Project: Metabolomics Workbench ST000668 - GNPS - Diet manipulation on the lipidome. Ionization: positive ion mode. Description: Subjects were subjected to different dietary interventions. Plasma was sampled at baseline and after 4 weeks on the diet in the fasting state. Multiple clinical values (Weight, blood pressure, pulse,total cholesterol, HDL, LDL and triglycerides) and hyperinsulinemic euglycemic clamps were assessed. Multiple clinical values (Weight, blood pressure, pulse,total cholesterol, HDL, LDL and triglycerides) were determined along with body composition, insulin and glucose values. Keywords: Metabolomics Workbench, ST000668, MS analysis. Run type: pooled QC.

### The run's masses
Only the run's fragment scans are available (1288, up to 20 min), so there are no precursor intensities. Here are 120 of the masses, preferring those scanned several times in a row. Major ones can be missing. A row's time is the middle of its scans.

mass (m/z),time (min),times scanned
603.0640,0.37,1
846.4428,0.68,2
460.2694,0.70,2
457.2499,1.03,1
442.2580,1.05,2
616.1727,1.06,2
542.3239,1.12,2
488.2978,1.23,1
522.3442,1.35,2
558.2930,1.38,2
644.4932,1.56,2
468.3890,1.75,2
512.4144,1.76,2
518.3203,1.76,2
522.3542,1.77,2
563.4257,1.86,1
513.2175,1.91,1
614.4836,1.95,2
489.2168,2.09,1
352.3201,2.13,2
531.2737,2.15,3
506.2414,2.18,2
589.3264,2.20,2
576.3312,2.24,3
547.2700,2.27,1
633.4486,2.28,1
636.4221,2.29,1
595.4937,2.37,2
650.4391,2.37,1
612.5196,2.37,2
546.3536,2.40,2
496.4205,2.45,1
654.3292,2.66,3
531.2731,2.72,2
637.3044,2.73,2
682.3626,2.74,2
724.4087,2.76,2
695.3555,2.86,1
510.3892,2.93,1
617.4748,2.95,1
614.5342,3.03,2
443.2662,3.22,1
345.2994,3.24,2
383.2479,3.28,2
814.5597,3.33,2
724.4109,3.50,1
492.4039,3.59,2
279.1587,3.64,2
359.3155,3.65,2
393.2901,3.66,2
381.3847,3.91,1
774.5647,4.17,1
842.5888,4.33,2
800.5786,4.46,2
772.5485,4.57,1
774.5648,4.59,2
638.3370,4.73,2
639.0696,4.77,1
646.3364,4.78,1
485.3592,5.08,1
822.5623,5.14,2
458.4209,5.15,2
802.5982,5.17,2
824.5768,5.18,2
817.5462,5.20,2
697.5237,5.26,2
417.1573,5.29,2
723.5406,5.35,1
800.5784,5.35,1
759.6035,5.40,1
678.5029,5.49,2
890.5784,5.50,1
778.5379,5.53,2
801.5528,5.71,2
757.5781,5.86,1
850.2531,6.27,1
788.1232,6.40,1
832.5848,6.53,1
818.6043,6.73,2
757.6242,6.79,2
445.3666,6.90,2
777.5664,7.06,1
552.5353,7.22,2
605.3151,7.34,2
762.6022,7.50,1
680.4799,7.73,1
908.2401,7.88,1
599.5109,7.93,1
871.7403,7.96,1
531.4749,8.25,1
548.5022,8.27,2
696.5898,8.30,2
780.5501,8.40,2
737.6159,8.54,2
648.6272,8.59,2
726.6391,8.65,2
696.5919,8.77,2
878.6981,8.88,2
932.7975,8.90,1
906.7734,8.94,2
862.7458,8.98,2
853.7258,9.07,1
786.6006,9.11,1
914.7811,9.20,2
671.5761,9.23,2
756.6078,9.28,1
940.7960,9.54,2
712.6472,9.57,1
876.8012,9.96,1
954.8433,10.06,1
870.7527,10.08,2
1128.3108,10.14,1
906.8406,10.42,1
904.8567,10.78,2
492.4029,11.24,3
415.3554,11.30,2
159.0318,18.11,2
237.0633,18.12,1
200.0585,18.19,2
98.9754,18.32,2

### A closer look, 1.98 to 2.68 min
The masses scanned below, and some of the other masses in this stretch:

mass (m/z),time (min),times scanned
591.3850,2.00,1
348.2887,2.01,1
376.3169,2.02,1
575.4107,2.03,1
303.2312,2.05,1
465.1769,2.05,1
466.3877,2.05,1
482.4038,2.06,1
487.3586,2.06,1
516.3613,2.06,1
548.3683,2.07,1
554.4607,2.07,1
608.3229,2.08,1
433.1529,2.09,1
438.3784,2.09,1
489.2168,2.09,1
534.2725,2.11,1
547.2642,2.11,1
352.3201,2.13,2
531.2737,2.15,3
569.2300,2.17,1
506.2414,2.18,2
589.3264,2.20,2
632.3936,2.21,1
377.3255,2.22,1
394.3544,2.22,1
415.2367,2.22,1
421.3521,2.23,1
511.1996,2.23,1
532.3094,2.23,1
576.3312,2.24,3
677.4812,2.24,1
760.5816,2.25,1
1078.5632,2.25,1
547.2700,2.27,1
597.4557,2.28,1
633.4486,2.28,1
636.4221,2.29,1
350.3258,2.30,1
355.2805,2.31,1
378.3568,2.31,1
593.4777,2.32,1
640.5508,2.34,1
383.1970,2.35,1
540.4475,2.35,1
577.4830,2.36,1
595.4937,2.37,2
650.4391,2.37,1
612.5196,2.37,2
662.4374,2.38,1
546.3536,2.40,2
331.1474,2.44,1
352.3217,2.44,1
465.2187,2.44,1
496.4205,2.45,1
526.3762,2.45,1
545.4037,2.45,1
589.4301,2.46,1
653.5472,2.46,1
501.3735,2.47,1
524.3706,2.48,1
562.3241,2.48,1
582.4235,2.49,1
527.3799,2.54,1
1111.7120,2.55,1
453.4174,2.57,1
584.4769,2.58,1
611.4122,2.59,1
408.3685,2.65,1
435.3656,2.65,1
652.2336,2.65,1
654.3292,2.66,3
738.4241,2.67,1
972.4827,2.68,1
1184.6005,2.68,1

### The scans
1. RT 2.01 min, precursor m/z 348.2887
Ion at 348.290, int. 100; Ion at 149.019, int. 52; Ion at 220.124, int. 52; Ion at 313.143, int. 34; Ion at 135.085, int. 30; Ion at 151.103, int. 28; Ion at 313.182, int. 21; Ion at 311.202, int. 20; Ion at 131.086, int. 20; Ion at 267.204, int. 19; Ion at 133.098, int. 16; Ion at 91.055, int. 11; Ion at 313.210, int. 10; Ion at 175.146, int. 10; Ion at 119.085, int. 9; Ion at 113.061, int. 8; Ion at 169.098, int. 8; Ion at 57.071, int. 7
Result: Best ion formula, uncertain: C22H38NO2+. Much of the strong signal is not assigned to this ion.

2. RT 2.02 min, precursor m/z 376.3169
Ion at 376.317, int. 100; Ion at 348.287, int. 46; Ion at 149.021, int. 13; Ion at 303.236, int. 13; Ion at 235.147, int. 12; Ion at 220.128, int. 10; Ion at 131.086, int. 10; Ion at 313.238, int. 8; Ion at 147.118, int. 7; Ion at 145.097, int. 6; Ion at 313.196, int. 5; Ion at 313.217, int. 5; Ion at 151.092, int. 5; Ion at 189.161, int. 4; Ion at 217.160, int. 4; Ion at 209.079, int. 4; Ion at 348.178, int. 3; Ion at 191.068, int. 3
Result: Losses from the precursor: C2H4 to 348.287. Fragments with one fitting formula: 131.086 C10H11+. Ranked ion formulas (unconfirmed): C19H42N3O4+, score 0.11. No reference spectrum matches.

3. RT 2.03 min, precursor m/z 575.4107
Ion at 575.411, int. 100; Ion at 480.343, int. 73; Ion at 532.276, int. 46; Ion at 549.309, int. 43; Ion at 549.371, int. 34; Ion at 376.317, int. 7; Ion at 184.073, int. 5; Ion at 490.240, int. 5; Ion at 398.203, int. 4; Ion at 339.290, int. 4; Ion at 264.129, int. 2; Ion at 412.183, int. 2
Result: Best ion formula, uncertain: C29H60NaO9+. Another ion of the same compound would help confirm this.

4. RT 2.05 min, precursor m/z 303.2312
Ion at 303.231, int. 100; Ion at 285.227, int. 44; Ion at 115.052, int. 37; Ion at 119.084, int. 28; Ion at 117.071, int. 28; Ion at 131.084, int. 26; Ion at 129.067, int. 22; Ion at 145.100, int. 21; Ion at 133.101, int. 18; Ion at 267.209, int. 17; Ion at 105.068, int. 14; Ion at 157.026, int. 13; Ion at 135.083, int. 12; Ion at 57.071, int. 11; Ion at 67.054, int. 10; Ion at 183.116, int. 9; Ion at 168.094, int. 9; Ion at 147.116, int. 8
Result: The ion is C20H31O2+. Much of the strong signal is not assigned to this ion.

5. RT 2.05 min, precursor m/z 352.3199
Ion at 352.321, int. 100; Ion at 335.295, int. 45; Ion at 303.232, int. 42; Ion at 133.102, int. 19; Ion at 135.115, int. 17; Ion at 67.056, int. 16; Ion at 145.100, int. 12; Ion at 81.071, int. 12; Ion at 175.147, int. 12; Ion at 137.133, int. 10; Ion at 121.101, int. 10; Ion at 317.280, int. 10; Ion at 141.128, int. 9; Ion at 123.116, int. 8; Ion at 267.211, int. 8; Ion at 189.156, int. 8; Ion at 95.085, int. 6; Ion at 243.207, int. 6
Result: Best ion formula, uncertain: C22H42NO2+.

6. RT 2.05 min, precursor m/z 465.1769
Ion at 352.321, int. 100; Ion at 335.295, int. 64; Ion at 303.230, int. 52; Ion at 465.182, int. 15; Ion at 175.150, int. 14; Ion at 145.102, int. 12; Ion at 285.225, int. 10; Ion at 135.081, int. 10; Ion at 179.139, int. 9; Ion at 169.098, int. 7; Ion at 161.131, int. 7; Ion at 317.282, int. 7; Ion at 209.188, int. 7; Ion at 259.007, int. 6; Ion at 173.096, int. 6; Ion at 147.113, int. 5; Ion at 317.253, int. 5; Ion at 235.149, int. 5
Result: Fragments with one fitting formula: 145.102 C11H13+, 135.081 C9H11O+. No confident formula. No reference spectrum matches.

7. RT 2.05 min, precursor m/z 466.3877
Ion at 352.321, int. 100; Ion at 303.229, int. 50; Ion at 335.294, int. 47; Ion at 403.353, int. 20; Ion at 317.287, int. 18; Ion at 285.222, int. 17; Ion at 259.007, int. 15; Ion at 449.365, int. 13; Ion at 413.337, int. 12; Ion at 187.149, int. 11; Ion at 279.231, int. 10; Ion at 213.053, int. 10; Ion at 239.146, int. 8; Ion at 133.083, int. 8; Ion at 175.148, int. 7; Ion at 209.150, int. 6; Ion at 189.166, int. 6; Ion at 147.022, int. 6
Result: Best ion formula, uncertain: C28H52NO4+.
Ranked candidates for C28H48O4 [M+NH4]+:
CCC1(O)C(O)CC(=CC=C2CCCC3(C)C2CCC3C(C)CCCC(C)(C)O)CC1O (0.09)
C=C(CCC(C)C1CCC2C3CC(O)C4(O)CC(O)CC(O)C4(C)C3CCC12C)C(C)C (0.04)
none of these (0.87)
Peak formulas, by exact mass:
175.148 C13H19+
187.149 C14H19+
279.231 C18H31O2+
335.294 C22H39O2+
352.321 C22H42NO2+
449.365 C28H49O4+

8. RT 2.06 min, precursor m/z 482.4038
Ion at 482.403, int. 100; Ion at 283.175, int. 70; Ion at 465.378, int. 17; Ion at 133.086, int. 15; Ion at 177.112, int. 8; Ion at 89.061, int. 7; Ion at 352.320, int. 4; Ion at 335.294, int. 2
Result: C25H56NO7+; most likely C25H52O7 as [M+NH4]+. No structure assigned. Class: Organooxygen compounds.
Ranked candidates for C25H52O7 [M+NH4]+:
CCCCCCCCCCCCCOCCOCCOCCOCCOCCOCCO (0.22)
CCCCCCCCCCCC(C)OCCOCCOCCOCCOCCOCCO (in silico) (0.10)
none of these (0.68)
Peak formulas, by exact mass:
283.175 C12H27O7+
352.320 C22H42NO2+
465.378 C25H53O7+
482.403 C25H56NO7+ precursor

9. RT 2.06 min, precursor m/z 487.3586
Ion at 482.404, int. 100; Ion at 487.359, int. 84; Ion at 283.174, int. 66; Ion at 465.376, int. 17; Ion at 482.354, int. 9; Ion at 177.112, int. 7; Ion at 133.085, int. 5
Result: Comes out with scan 8, and the two masses fit one molecule, C25H52O7, as [M+NH4]+ there and [M+Na]+ here. The ion is then C25H52NaO7+.

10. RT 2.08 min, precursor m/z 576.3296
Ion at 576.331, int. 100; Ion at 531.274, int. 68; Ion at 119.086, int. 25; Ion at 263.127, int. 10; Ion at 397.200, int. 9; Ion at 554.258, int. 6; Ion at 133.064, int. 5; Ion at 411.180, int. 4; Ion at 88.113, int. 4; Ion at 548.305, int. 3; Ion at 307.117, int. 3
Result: Losses from the precursor: C2H7N to 531.274. Fragments with one fitting formula: 119.086 C9H11+, 88.113 C5H14N+. Ranked ion formulas (unconfirmed): C28H51NO9P+, score 0.32; C35H46NO6+, score 0.12. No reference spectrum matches.

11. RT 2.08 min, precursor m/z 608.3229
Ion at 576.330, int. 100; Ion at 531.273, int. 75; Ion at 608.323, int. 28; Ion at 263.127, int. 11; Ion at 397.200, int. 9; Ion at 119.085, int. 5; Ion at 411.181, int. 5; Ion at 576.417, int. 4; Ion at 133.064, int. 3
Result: Fragments with one fitting formula: 119.085 C9H11+. Ranked ion formulas (unconfirmed): C35H46NO8+, score 0.10. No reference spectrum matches.

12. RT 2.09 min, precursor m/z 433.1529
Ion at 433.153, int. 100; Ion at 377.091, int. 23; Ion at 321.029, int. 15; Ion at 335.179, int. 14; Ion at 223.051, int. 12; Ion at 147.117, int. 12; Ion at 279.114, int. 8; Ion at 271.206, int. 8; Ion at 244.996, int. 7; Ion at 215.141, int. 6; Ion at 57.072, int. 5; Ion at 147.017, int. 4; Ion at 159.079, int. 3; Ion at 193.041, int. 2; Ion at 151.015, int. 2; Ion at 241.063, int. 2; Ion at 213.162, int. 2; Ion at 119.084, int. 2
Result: Losses from the precursor: C4H8 to 377.091. Fragments with one fitting formula: 147.117 C11H15+. Ranked ion formulas (unconfirmed): C24H27NaO4P+, score 0.10. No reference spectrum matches.

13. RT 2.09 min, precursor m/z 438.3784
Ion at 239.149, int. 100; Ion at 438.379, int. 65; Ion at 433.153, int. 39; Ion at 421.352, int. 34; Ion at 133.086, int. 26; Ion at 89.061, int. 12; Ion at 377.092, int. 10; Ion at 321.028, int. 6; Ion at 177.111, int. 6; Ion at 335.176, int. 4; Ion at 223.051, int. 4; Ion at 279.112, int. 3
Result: C23H52NO6+; most likely C23H48O6 as [M+NH4]+. No structure assigned. Class: Organooxygen compounds.
Ranked candidates for C23H48O6 [M+NH4]+:
2-[2-[2-[2-(2-tridecoxyethoxy)ethoxy]ethoxy]ethoxy]ethanol, CCCCCCCCCCCCCOCCOCCOCCOCCOCCO (0.16)
CCCCCCCCCCCC(C)OCCOCCOCCOCCOCCO (in silico) (0.06)
none of these (0.78)
Peak formulas, by exact mass:
239.149 C10H23O6+
421.352 C23H49O6+
438.379 C23H52NO6+ precursor

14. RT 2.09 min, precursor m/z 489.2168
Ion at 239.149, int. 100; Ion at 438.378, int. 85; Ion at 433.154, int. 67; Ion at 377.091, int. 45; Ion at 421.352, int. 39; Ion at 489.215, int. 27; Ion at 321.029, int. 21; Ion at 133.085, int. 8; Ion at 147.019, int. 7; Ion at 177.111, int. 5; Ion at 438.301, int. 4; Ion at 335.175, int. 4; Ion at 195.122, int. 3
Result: Best ion formula, uncertain: C23H39O7P2+. Another ion of the same compound would help confirm this.

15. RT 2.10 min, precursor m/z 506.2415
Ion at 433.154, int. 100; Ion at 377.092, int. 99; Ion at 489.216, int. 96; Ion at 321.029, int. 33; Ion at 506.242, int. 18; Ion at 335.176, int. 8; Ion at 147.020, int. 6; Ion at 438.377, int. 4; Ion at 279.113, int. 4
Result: C23H42NO7P2+; most likely C23H38O7P2 as [M+NH4]+. No structure assigned.
Ranked candidates for C23H38O7P2 [M+NH4]+:
CC(C)(C)c1cc(C(C)(C)C)c(OP2OCC3(CO2)COP(=O)(O)OC3)c(C(C)(C)C)c1 (in silico) (0.18)
none of these (0.82)
Peak formulas, by exact mass:
147.020 C5H8O3P+
321.029 C11H15O7P2+
377.092 C15H23O7P2+
433.154 C19H31O7P2+
489.216 C23H39O7P2+
506.242 C23H42NO7P2+ precursor

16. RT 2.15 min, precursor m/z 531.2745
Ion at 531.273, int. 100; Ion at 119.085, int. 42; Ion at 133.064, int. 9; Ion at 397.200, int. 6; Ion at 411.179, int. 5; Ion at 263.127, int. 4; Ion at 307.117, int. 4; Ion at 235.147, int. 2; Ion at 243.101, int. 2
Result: Best ion formula, uncertain: C33H39O6+. Another ion of the same compound would help confirm this.
Peak formulas, by exact mass:
119.085 C9H11+
133.064 C9H9O+
235.147 C18H19+
263.127 C15H19O4+
307.117 C16H19O6+
397.200 C24H29O5+
411.179 C24H27O6+
531.273 C33H39O6+ precursor

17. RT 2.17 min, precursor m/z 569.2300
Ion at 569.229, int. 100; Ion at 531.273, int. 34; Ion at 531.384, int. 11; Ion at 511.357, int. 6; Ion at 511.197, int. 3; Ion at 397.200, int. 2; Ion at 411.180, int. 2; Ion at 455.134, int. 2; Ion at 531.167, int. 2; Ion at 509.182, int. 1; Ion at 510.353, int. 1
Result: Best ion formula, uncertain: C33H38KO6+. Another ion of the same compound would help confirm this.

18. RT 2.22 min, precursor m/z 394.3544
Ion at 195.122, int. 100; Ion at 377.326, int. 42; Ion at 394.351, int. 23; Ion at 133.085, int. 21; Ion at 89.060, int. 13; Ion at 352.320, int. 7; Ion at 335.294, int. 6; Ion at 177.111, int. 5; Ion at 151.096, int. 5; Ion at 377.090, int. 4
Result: C21H48NO5+; most likely C21H44O5 as [M+NH4]+. No structure assigned. Class: Organooxygen compounds.
Ranked candidates for C21H44O5 [M+NH4]+:
2-[2-[2-(2-tridecoxyethoxy)ethoxy]ethoxy]ethanol, CCCCCCCCCCCCCOCCOCCOCCOCCO (0.26)
2-[2-[2-[2-(11-methyldodecoxy)ethoxy]ethoxy]ethoxy]ethanol, CC(C)CCCCCCCCCCOCCOCCOCCOCCO (0.03)
none of these (0.71)
Peak formulas, by exact mass:
151.096 C6H15O4+
195.122 C8H19O5+
377.326 C21H45O5+
394.351 C21H48NO5+ precursor

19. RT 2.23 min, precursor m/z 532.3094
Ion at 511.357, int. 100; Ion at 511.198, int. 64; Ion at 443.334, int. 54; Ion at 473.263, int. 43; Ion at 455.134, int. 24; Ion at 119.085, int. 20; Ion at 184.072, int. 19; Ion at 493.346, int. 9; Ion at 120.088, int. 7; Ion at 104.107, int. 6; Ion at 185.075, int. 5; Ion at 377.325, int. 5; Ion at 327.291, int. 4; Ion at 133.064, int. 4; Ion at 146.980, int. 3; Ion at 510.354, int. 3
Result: Fragments with one fitting formula: 119.085 C9H11+, 104.107 C5H14NO+. No confident formula. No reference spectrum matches.

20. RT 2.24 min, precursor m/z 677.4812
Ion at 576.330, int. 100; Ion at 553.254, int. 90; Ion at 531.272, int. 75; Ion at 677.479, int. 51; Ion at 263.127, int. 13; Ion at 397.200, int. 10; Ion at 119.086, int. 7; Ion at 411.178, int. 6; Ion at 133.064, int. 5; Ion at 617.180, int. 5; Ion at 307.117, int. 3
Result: Best ion formula, uncertain: C34H70NaO11+. Another ion of the same compound would help confirm this. Much of the strong signal is not assigned to this ion.

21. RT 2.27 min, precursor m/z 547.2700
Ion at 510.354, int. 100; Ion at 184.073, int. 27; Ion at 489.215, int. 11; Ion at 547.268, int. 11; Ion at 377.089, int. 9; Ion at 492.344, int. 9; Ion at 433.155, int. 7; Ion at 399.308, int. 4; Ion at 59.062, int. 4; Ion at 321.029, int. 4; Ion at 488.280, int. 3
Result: Best ion formula, uncertain: C25H45N2O7P2+. Another ion of the same compound would help confirm this. Much of the strong signal is not assigned to this ion.

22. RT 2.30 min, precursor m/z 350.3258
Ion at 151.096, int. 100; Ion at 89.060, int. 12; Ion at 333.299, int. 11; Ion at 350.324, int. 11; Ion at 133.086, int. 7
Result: [M+NH4]+ of C19H40O4; a weak lead is 2-[2-(2-tridecoxyethoxy)ethoxy]ethanol, CCCCCCCCCCCCCOCCOCCOCCO or something close to it. Class: Organooxygen compounds.
Peak formulas, by exact mass:
151.096 C6H15O4+
333.299 C19H41O4+
350.324 C19H44NO4+ precursor

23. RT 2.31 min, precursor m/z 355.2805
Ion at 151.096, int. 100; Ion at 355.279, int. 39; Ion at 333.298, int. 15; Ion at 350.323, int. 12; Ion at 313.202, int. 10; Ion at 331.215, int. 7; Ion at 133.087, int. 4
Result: Appears at about the same time as scan 22, and together they fit one molecule, C19H40O4, as [M+NH4]+ there and [M+Na]+ here. The ion is then C19H40NaO4+.
Ranked candidates for C19H40O4 [M+Na]+:
2-[2-(2-tridecoxyethoxy)ethoxy]ethanol, CCCCCCCCCCCCCOCCOCCOCCO (0.50)
none of these (0.50)
Peak formulas, by exact mass:
151.096 C6H15O4+
355.279 C19H40NaO4+ precursor

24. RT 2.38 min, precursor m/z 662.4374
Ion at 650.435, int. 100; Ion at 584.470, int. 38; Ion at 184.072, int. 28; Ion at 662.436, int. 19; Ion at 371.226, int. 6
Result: Likely the lipid PS 28:0 (C34H66NO10P, [M+H-H2O]+).
Peak formulas, by exact mass:
184.072 C5H15NO4P+
662.436 C34H65NO9P+ precursor

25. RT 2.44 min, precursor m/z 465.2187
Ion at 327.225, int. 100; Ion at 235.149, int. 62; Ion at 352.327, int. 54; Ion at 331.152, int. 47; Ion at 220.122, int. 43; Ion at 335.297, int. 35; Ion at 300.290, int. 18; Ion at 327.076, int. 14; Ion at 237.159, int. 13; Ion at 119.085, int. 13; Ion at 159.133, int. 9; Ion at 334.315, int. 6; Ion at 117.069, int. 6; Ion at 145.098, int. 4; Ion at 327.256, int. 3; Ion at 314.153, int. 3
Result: Fragments with one fitting formula: 119.085 C9H11+, 117.069 C9H9+. No confident formula. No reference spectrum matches.

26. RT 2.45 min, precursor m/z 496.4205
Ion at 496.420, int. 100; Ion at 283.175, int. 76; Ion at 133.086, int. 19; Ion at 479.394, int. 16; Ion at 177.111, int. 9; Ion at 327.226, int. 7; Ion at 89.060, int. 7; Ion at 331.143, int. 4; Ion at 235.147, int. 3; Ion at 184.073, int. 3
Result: C26H58NO7+; most likely C26H54O7 as [M+NH4]+. No structure assigned.
Peak formulas, by exact mass:
283.175 C12H27O7+
479.394 C26H55O7+
496.420 C26H58NO7+ precursor

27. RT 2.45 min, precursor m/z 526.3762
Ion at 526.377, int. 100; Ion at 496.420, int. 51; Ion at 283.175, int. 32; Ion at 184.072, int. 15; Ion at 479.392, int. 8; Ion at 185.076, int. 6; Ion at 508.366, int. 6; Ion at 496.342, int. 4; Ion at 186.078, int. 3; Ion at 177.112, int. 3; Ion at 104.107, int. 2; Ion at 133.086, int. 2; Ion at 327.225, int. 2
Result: Best ion formula, uncertain: C26H55NO7P+. The selected precursor is its M+2 isotope peak.

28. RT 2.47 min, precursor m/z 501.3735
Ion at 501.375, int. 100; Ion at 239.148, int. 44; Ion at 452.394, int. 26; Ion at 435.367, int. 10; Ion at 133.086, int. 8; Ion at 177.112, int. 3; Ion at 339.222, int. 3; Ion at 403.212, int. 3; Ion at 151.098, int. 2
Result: Elutes with scan 26, and the two masses fit one molecule, C26H54O7, as [M+NH4]+ there and [M+Na]+ here. [M+Na]+ of C26H54O7; a weak lead is 3,6,9,12,15,18-Hexaoxadotriacontan-1-ol, CCCCCCCCCCCCCCOCCOCCOCCOCCOCCOCCO or something close to it. A better scan would help confirm this.
Peak formulas, by exact mass:
239.148 C10H23O6+
435.367 C24H51O6+
501.375 C26H54NaO7+ precursor

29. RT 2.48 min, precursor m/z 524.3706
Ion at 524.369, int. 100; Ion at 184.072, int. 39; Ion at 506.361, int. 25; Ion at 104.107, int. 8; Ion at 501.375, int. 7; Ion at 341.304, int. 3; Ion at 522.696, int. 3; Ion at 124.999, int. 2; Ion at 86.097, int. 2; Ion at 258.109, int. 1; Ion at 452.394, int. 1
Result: Lipid: LPC 18:0 (C26H54NO7P, [M+H]+).
Peak formulas, by exact mass:
86.097 C5H12N+
104.107 C5H14NO+
124.999 C2H6O4P+
184.072 C5H15NO4P+
341.304 C21H41O3+
506.361 C26H53NO6P+
524.369 C26H55NO7P+ precursor

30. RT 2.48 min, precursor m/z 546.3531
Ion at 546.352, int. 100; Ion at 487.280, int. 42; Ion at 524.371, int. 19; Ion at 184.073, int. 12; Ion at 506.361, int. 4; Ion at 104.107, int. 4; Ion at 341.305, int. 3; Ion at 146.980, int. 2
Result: Appears at about the same time as scan 29, and the two masses fit one molecule, C26H54NO7P, as [M+H]+ there and [M+Na]+ here. That would make the ion C26H54NNaO7P+.
Peak formulas, by exact mass:
104.107 C5H14NO+
341.305 C21H41O3+
487.280 C23H45NaO7P+
546.352 C26H54NNaO7P+ precursor

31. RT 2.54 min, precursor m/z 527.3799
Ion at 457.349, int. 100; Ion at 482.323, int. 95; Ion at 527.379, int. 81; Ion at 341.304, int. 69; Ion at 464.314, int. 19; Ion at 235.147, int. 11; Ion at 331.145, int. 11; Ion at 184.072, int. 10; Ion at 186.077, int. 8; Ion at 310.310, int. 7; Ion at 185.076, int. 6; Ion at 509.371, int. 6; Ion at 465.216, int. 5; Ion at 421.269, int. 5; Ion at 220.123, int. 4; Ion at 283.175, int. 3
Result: Losses from the precursor: C2H7N to 482.323. Ranked ion formulas (unconfirmed): C27H51N4O6+, score 0.08. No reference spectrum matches.

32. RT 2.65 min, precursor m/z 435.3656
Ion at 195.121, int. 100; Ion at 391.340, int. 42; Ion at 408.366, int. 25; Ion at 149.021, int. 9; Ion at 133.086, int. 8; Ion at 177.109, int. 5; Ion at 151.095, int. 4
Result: Fragments with one fitting formula: 133.086 C6H13O3+. Ranked ion formulas (unconfirmed): C24H51O6+, score 0.30. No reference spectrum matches.

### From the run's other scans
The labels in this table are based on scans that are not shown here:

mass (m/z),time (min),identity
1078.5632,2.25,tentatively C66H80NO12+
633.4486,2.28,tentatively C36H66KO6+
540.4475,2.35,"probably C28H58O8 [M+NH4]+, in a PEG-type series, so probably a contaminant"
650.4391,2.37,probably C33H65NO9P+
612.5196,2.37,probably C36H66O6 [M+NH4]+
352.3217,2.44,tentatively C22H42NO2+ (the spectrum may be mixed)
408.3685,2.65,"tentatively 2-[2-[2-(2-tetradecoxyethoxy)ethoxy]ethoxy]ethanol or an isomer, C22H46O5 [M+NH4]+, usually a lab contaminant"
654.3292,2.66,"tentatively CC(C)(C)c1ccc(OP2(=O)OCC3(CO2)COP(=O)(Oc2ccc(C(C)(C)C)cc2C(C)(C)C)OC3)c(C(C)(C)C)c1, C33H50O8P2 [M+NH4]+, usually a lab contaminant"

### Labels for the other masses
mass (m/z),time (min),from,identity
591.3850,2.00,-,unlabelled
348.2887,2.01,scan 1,tentatively C22H38NO2+ (the spectrum may be mixed)
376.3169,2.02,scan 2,unlabelled
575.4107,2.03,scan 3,tentatively C29H60NaO9+
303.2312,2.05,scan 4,probably C20H31O2+ (the spectrum may be mixed)
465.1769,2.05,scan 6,unlabelled
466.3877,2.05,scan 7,tentatively C28H52NO4+
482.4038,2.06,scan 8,"probably C25H52O7 [M+NH4]+, in a PEG-type series, so probably a contaminant"
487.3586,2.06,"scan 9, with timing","probably [M+Na]+ of the molecule that gives 482.4038 (C25H52O7), in a PEG-type series, so probably a contaminant"
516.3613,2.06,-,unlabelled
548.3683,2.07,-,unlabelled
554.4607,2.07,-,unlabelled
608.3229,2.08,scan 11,unlabelled
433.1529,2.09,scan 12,unlabelled
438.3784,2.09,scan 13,"probably C23H48O6 [M+NH4]+, in a PEG-type series, so probably a contaminant"
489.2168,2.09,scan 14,tentatively C23H39O7P2+
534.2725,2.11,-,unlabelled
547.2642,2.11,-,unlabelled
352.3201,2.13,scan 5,tentatively C22H42NO2+
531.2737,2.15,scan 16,tentatively C33H39O6+
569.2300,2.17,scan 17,tentatively C33H38KO6+
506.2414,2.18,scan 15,probably C23H38O7P2 [M+NH4]+
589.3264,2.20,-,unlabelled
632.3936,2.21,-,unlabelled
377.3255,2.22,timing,"probably [M+H]+ of the molecule that gives 394.3544 (C21H44O5), in a PEG-type series, so probably a contaminant"
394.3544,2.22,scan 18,"probably C21H44O5 [M+NH4]+, in a PEG-type series, so probably a contaminant"
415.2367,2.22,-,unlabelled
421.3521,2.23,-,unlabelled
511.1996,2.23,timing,probably [M+Na]+ of the molecule that gives 506.2414 (C23H38O7P2)
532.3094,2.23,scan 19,unlabelled
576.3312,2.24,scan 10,unlabelled
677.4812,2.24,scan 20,tentatively C34H70NaO11+ (the spectrum may be mixed)
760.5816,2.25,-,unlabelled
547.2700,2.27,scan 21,tentatively C25H45N2O7P2+ (the spectrum may be mixed)
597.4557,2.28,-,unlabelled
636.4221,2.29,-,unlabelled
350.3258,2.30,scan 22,"tentatively 2-[2-(2-tridecoxyethoxy)ethoxy]ethanol or an isomer, C19H40O4 [M+NH4]+, usually a lab contaminant"
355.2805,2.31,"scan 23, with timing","probably [M+Na]+ of the molecule that gives 350.3258 (tentatively 2-[2-(2-tridecoxyethoxy)ethoxy]ethanol or an isomer), usually a lab contaminant"
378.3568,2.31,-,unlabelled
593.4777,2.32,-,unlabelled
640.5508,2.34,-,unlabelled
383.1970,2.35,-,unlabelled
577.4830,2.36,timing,probably [M+H-H2O]+ of the molecule that gives 612.5196 (C36H66O6)
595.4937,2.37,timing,probably [M+H]+ of the molecule that gives 612.5196 (C36H66O6)
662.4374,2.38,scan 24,"likely PS 28:0, C34H66NO10P [M+H-H2O]+"
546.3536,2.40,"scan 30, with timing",probably [M+Na]+ of the molecule that gives 524.3706 (LPC 18:0)
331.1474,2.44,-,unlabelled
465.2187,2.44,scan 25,unlabelled
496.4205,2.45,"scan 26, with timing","probably [M+NH4]+ of the molecule that gives 501.3735 (tentatively 3,6,9,12,15,18-Hexaoxadotriacontan-1-ol or an isomer), usually a lab contaminant"
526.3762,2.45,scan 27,perhaps an isotope peak of C26H55NO7P+
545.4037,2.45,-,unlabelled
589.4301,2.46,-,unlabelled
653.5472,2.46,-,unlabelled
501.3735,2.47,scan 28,"tentatively 3,6,9,12,15,18-Hexaoxadotriacontan-1-ol or an isomer, C26H54O7 [M+Na]+, usually a lab contaminant"
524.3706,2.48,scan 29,"LPC 18:0, C26H54NO7P [M+H]+"
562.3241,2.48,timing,probably [M+K]+ of the molecule that gives 524.3706 (LPC 18:0)
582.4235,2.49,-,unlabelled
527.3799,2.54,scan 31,unlabelled
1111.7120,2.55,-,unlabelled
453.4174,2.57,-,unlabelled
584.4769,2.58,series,"likely an ethoxylated polymer, in a series with steps of C2H4O"
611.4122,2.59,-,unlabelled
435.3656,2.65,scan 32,unlabelled
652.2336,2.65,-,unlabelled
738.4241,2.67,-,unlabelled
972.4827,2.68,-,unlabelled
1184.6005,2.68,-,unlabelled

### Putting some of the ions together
- At 2.06 min, 2 masses probably come from one molecule, C25H52O7, in a PEG-type series, so probably a contaminant: 482.4038 [M+NH4]+ and 487.3586 [M+Na]+.
- At 2.18 min, 2 masses probably come from one molecule, C23H38O7P2: 506.2414 [M+NH4]+ and 511.1996 [M+Na]+.
- At 2.22 min, 2 masses probably come from one molecule, C21H44O5, in a PEG-type series, so probably a contaminant: 394.3544 [M+NH4]+ and 377.3255 [M+H]+.
- At 2.30 min, 2 masses probably come from one molecule, tentatively 2-[2-(2-tridecoxyethoxy)ethoxy]ethanol or an isomer (C19H40O4), usually a lab contaminant: 350.3258 [M+NH4]+ and 355.2805 [M+Na]+.
- At 2.37 min, 3 masses probably come from one molecule, C36H66O6: 612.5196 [M+NH4]+, 595.4937 [M+H]+ and 577.4830 [M+H-H2O]+.
- At 2.47 min, 2 masses probably come from one molecule, tentatively 3,6,9,12,15,18-Hexaoxadotriacontan-1-ol or an isomer (C26H54O7), usually a lab contaminant: 501.3735 [M+Na]+ and 496.4205 [M+NH4]+.
- At 2.48 min, 3 masses probably come from one molecule, LPC 18:0 (C26H54NO7P): 524.3706 [M+H]+, 546.3536 [M+Na]+ and 562.3241 [M+K]+.